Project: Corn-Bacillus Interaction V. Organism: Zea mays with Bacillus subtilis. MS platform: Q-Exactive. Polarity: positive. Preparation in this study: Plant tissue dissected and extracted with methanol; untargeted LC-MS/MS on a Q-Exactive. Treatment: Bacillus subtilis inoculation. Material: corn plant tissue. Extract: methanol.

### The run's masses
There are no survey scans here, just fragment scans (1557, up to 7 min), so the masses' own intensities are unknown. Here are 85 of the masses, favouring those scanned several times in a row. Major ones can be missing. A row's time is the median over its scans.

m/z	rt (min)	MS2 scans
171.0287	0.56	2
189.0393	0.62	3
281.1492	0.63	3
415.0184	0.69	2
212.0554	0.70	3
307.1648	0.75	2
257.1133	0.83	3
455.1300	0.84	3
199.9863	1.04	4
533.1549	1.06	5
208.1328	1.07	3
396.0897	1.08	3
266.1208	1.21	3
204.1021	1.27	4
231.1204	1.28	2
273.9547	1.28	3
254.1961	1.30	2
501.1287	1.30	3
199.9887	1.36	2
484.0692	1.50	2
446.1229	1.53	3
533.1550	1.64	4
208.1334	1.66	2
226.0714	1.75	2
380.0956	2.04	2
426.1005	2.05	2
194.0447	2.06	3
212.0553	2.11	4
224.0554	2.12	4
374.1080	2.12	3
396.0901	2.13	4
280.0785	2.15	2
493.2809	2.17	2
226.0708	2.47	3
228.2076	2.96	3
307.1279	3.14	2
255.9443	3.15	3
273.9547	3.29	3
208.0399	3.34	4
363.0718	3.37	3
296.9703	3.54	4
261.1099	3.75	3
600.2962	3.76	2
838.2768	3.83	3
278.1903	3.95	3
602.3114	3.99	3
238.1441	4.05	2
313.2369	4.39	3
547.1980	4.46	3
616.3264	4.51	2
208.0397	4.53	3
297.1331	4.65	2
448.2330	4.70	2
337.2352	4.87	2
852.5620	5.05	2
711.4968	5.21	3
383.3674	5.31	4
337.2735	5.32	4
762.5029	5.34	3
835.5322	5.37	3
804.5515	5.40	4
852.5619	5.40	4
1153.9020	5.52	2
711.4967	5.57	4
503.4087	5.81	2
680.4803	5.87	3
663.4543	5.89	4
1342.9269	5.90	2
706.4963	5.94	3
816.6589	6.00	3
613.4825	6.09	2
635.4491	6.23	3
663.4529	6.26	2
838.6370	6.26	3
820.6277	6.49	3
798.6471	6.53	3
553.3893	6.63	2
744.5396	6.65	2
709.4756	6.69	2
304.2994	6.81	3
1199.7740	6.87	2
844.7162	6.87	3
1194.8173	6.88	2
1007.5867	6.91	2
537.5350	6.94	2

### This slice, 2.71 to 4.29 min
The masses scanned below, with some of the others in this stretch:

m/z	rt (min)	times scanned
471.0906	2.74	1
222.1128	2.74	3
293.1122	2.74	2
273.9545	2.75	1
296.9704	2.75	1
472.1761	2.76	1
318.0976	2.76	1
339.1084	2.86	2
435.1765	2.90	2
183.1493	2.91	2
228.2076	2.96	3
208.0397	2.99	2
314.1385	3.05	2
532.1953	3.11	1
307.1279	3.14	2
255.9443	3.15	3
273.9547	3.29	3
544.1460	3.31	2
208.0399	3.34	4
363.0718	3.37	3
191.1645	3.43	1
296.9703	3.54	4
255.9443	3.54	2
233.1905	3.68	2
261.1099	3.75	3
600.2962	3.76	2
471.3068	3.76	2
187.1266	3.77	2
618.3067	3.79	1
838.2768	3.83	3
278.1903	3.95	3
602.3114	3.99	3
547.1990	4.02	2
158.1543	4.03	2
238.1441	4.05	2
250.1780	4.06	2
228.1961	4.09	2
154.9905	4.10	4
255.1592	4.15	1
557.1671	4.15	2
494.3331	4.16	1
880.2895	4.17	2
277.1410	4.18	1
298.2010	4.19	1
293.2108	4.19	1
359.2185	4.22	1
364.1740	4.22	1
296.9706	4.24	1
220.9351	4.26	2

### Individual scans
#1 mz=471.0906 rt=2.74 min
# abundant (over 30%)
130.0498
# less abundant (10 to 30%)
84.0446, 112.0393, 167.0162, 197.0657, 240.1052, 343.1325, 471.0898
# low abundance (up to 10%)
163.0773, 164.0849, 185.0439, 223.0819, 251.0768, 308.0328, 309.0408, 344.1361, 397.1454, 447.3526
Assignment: Composition C21H20NaO11+; not identified further. This scan alone may not settle the call. Much of the strong signal is not assigned to this ion.

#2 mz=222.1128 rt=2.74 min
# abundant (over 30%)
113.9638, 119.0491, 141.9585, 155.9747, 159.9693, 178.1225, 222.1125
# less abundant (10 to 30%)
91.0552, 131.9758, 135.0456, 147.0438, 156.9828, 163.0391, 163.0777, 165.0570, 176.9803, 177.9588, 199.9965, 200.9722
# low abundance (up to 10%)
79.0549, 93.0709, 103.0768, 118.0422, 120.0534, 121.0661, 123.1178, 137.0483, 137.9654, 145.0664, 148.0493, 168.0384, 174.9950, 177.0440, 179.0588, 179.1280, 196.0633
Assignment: Best ion formula, uncertain: C12H16NO3+. Much of the strong signal is not assigned to this ion.

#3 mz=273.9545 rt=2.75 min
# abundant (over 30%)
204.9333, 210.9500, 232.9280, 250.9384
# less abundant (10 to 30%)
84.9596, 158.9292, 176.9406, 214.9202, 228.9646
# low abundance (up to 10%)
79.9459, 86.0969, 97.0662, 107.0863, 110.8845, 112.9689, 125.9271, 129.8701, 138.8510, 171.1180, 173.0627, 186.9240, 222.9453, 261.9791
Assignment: Reads as inorganic or metal-containing ion. (p = 0.80)

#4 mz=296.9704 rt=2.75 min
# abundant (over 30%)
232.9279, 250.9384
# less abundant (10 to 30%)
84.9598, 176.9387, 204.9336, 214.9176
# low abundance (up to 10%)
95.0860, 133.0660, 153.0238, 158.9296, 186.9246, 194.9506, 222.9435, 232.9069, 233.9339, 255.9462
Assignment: Reads as inorganic or metal-containing ion. (p = 0.80)

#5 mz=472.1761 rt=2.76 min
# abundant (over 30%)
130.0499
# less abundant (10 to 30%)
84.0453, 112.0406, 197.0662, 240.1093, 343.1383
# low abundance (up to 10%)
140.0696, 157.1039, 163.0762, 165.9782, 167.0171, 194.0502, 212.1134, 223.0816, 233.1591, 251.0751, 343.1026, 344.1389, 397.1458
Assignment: Best ion formula, uncertain: C20H30N3O8S+. (p = 0.66).
Peak formulas, by exact mass:
343.1383 = C16H23O8+
197.0662 = C6H13O7+
163.0762 = C10H11O2+
130.0499 = C5H8NO3+
84.0453 = C4H6NO+

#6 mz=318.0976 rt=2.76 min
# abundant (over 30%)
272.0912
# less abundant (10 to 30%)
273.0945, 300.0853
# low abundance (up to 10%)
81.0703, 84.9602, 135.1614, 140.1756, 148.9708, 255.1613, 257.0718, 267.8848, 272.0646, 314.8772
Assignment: Best ion formula, uncertain: C16H16NO6+. Another ion of the same compound would help confirm this. (p = 0.52).
Peak formulas, by exact mass:
272.0912 = C15H14NO4+ loss of CH2O2

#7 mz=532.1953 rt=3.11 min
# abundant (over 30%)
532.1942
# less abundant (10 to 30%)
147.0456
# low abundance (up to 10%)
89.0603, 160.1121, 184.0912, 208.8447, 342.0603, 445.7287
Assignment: Composition C28H31NNaO8+; not identified further. Another ion of the same compound would help confirm this.

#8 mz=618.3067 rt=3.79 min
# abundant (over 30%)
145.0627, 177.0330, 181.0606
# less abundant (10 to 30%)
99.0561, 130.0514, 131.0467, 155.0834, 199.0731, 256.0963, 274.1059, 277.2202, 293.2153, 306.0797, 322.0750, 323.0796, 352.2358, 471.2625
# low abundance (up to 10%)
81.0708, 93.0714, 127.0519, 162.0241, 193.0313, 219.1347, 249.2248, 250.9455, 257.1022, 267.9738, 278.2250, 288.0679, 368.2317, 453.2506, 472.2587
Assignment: C28H48N3O10S+; most likely C28H47N3O10S as [M+H]+. No structure assigned. (p = 0.78). Class: Carboxylic acids and derivatives.
Chance of each structure for C28H47N3O10S [M+H]+:
CCCCCC=CC(C=CCCCCCCCC(=O)O)OOSCC(NC(=O)CCC(N)C(=O)O)C(=O)NCC(=O)O: 0.19
something else: 0.81
Peak formulas, by exact mass:
472.2587 = C20H42NO9S+
471.2625 = C21H43O9S+
453.2506 = C21H41O8S+
352.2358 = C19H32N2O4+•
322.0750 = C15H16NO5S+
306.0797 = C15H16NO4S+
293.2153 = C15H33O3S+
277.2202 = C15H33O2S+
274.1059 = C7H20N3O6S+
219.1347 = C9H19N2O4+
199.0731 = C11H9N3O+•
193.0313 = C10H9O2S+
181.0606 = C8H9N2O3+
145.0627 = C8H7N3+•
99.0561 = C4H7N2O+
81.0708 = C6H9+

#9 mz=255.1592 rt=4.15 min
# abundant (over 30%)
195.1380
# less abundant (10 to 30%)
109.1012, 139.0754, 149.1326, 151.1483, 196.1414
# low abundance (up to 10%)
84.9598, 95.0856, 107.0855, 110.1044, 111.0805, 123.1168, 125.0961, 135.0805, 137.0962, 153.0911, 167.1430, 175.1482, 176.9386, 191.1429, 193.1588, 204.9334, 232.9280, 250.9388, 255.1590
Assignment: C14H23O4+; most likely C14H22O4 as [M+H]+. No structure assigned. (p = 0.90).
Peak formulas, by exact mass:
255.1590 = C14H23O4+ precursor
195.1380 = C12H19O2+ loss of C2H4O2
167.1430 = C11H19O+ loss of C3H4O3
151.1483 = C11H19+
149.1326 = C11H17+
139.0754 = C8H11O2+
137.0962 = C9H13O+
125.0961 = C8H13O+
109.1012 = C8H13+
95.0856 = C7H11+

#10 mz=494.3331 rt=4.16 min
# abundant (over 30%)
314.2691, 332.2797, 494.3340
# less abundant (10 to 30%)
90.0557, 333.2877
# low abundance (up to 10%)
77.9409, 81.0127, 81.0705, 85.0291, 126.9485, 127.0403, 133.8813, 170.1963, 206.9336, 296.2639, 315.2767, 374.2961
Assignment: C24H48NO9+; most likely C24H47NO9 as [M+H]+. No structure assigned. (p = 0.86).
Peak formulas, by exact mass:
494.3340 = C24H48NO9+ precursor
332.2797 = C18H38NO4+
314.2691 = C18H36NO3+
90.0557 = C3H8NO2+
85.0291 = C4H5O2+
81.0705 = C6H9+

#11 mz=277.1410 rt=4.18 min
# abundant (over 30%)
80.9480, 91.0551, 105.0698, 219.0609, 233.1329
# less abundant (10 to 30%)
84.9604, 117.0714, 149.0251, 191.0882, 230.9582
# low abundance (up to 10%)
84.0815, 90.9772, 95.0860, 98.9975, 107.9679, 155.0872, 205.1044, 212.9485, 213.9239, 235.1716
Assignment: Elutes with scan 9, and the two masses fit one molecule, C14H22O4, as [M+H]+ there and [M+Na]+ here. From this scan alone: Low-mass fragments fit 105.0698 C8H9+, 95.0860 C7H11+, 84.0815 C5H10N+.

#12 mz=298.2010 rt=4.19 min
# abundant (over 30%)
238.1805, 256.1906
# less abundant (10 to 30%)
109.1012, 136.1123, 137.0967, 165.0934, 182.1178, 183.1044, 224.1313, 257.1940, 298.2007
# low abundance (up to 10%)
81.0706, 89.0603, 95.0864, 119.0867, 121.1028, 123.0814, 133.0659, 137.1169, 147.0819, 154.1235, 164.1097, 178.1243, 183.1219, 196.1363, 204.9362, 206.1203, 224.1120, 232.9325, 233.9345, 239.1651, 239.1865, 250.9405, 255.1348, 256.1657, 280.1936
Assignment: Best ion formula, uncertain: C16H28NO4+. (p = 0.81).
Peak formulas, by exact mass:
298.2007 = C16H28NO4+ precursor
256.1906 = C14H26NO3+ loss of C2H2O
238.1805 = C14H24NO2+ loss of C2H4O2
183.1044 = C13H13N+•
182.1178 = C10H16NO2+
137.0967 = C9H13O+
136.1123 = C9H14N+
109.1012 = C8H13+
95.0864 = C7H11+

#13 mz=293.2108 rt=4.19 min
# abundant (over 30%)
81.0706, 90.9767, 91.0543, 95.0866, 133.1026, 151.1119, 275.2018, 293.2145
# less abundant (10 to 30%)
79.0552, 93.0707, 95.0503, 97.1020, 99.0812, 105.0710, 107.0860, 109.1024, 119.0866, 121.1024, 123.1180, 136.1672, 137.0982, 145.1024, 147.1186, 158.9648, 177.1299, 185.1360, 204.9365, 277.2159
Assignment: Composition C18H29O3+; not identified further. This scan alone may not settle the call.

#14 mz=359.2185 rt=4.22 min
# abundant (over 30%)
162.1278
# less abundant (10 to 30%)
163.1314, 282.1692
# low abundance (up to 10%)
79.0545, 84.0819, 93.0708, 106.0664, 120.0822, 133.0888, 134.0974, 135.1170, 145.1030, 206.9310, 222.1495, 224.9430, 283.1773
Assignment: Best ion formula, uncertain: C17H31N2O6+. Another ion of the same compound would help confirm this. (p = 0.66).
Peak formulas, by exact mass:
282.1692 = C15H24NO4+ loss of C2H7NO2
222.1495 = C13H20NO2+
162.1278 = C11H16N+
135.1170 = C10H15+
79.0545 = C6H7+

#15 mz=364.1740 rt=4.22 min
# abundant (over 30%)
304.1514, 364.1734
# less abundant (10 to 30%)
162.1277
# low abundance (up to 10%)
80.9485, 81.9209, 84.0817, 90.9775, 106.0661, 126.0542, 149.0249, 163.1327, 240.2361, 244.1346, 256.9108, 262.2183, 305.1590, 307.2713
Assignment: C17H27NNaO6+; most likely C17H27NO6 as [M+Na]+. No structure assigned. (p = 0.70).
Peak formulas, by exact mass:
364.1734 = C17H27NNaO6+ precursor
304.1514 = C15H23NNaO4+ loss of C2H4O2
162.1277 = C11H16N+
126.0542 = C6H8NO2+
106.0661 = C7H8N+

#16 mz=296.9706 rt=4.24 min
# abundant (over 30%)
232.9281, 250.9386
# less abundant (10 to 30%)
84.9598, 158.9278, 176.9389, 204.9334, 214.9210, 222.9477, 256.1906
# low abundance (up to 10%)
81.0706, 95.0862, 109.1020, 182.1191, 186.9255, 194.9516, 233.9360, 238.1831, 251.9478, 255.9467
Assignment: Reads as inorganic or metal-containing ion. (p = 0.80)

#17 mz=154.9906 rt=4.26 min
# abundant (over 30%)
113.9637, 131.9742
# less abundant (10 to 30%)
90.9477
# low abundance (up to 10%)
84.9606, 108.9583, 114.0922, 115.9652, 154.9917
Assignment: Reads as inorganic or metal-containing ion. (p = 0.80)

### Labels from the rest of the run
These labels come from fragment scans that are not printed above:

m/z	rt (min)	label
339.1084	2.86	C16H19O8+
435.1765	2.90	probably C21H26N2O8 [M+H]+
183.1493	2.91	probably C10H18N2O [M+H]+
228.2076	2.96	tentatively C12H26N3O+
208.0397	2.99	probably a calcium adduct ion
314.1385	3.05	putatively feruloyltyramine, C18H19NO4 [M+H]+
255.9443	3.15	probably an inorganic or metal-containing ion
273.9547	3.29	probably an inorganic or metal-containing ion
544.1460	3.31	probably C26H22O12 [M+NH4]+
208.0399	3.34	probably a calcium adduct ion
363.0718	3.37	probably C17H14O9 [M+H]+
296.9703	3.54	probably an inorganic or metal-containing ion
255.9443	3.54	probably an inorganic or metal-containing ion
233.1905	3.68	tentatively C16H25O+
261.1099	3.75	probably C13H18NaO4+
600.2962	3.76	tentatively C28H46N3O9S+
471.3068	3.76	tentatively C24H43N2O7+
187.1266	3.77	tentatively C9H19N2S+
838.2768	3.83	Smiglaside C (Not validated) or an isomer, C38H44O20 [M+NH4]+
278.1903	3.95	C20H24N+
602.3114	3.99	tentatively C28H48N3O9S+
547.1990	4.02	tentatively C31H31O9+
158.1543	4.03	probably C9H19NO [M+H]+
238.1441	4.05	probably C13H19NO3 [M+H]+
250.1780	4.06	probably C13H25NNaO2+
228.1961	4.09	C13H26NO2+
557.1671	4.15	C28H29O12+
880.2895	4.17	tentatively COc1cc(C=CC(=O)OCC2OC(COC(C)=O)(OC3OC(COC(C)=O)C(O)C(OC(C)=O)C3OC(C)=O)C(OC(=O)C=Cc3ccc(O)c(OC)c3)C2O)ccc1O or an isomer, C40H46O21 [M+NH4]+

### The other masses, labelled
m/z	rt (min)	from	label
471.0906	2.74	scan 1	probably C21H20NaO11+ (the spectrum may be mixed)
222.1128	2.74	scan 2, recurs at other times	tentatively C12H16NO3+ (the spectrum may be mixed) (perhaps background, or a peak's tail)
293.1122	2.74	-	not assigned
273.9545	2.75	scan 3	probably an inorganic or metal-containing ion
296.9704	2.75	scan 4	probably an inorganic or metal-containing ion
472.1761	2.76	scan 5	tentatively C20H30N3O8S+
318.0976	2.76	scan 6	tentatively C16H16NO6+
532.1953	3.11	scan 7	probably C28H31NNaO8+
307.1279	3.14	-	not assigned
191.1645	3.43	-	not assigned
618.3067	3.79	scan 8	probably C28H47N3O10S [M+H]+
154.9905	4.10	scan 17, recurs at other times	probably an inorganic or metal-containing ion (perhaps background, or a peak's tail)
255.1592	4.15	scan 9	probably C14H22O4 [M+H]+
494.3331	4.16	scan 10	probably C24H47NO9 [M+H]+
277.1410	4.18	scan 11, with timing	probably [M+Na]+ of the molecule that gives 255.1592 (C14H22O4)
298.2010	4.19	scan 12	tentatively C16H28NO4+
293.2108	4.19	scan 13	probably C18H29O3+
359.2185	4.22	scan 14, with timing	probably [M+NH4]+ of the molecule that gives 364.1740 (C17H27NO6)
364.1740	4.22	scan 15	probably C17H27NO6 [M+Na]+
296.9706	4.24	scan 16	probably an inorganic or metal-containing ion
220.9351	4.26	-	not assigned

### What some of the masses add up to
- At 4.15 min, 2 masses probably come from one molecule, C14H22O4: 255.1592 [M+H]+ and 277.1410 [M+Na]+.
- At 4.22 min, 2 masses probably come from one molecule, C17H27NO6: 364.1740 [M+Na]+ and 359.2185 [M+NH4]+.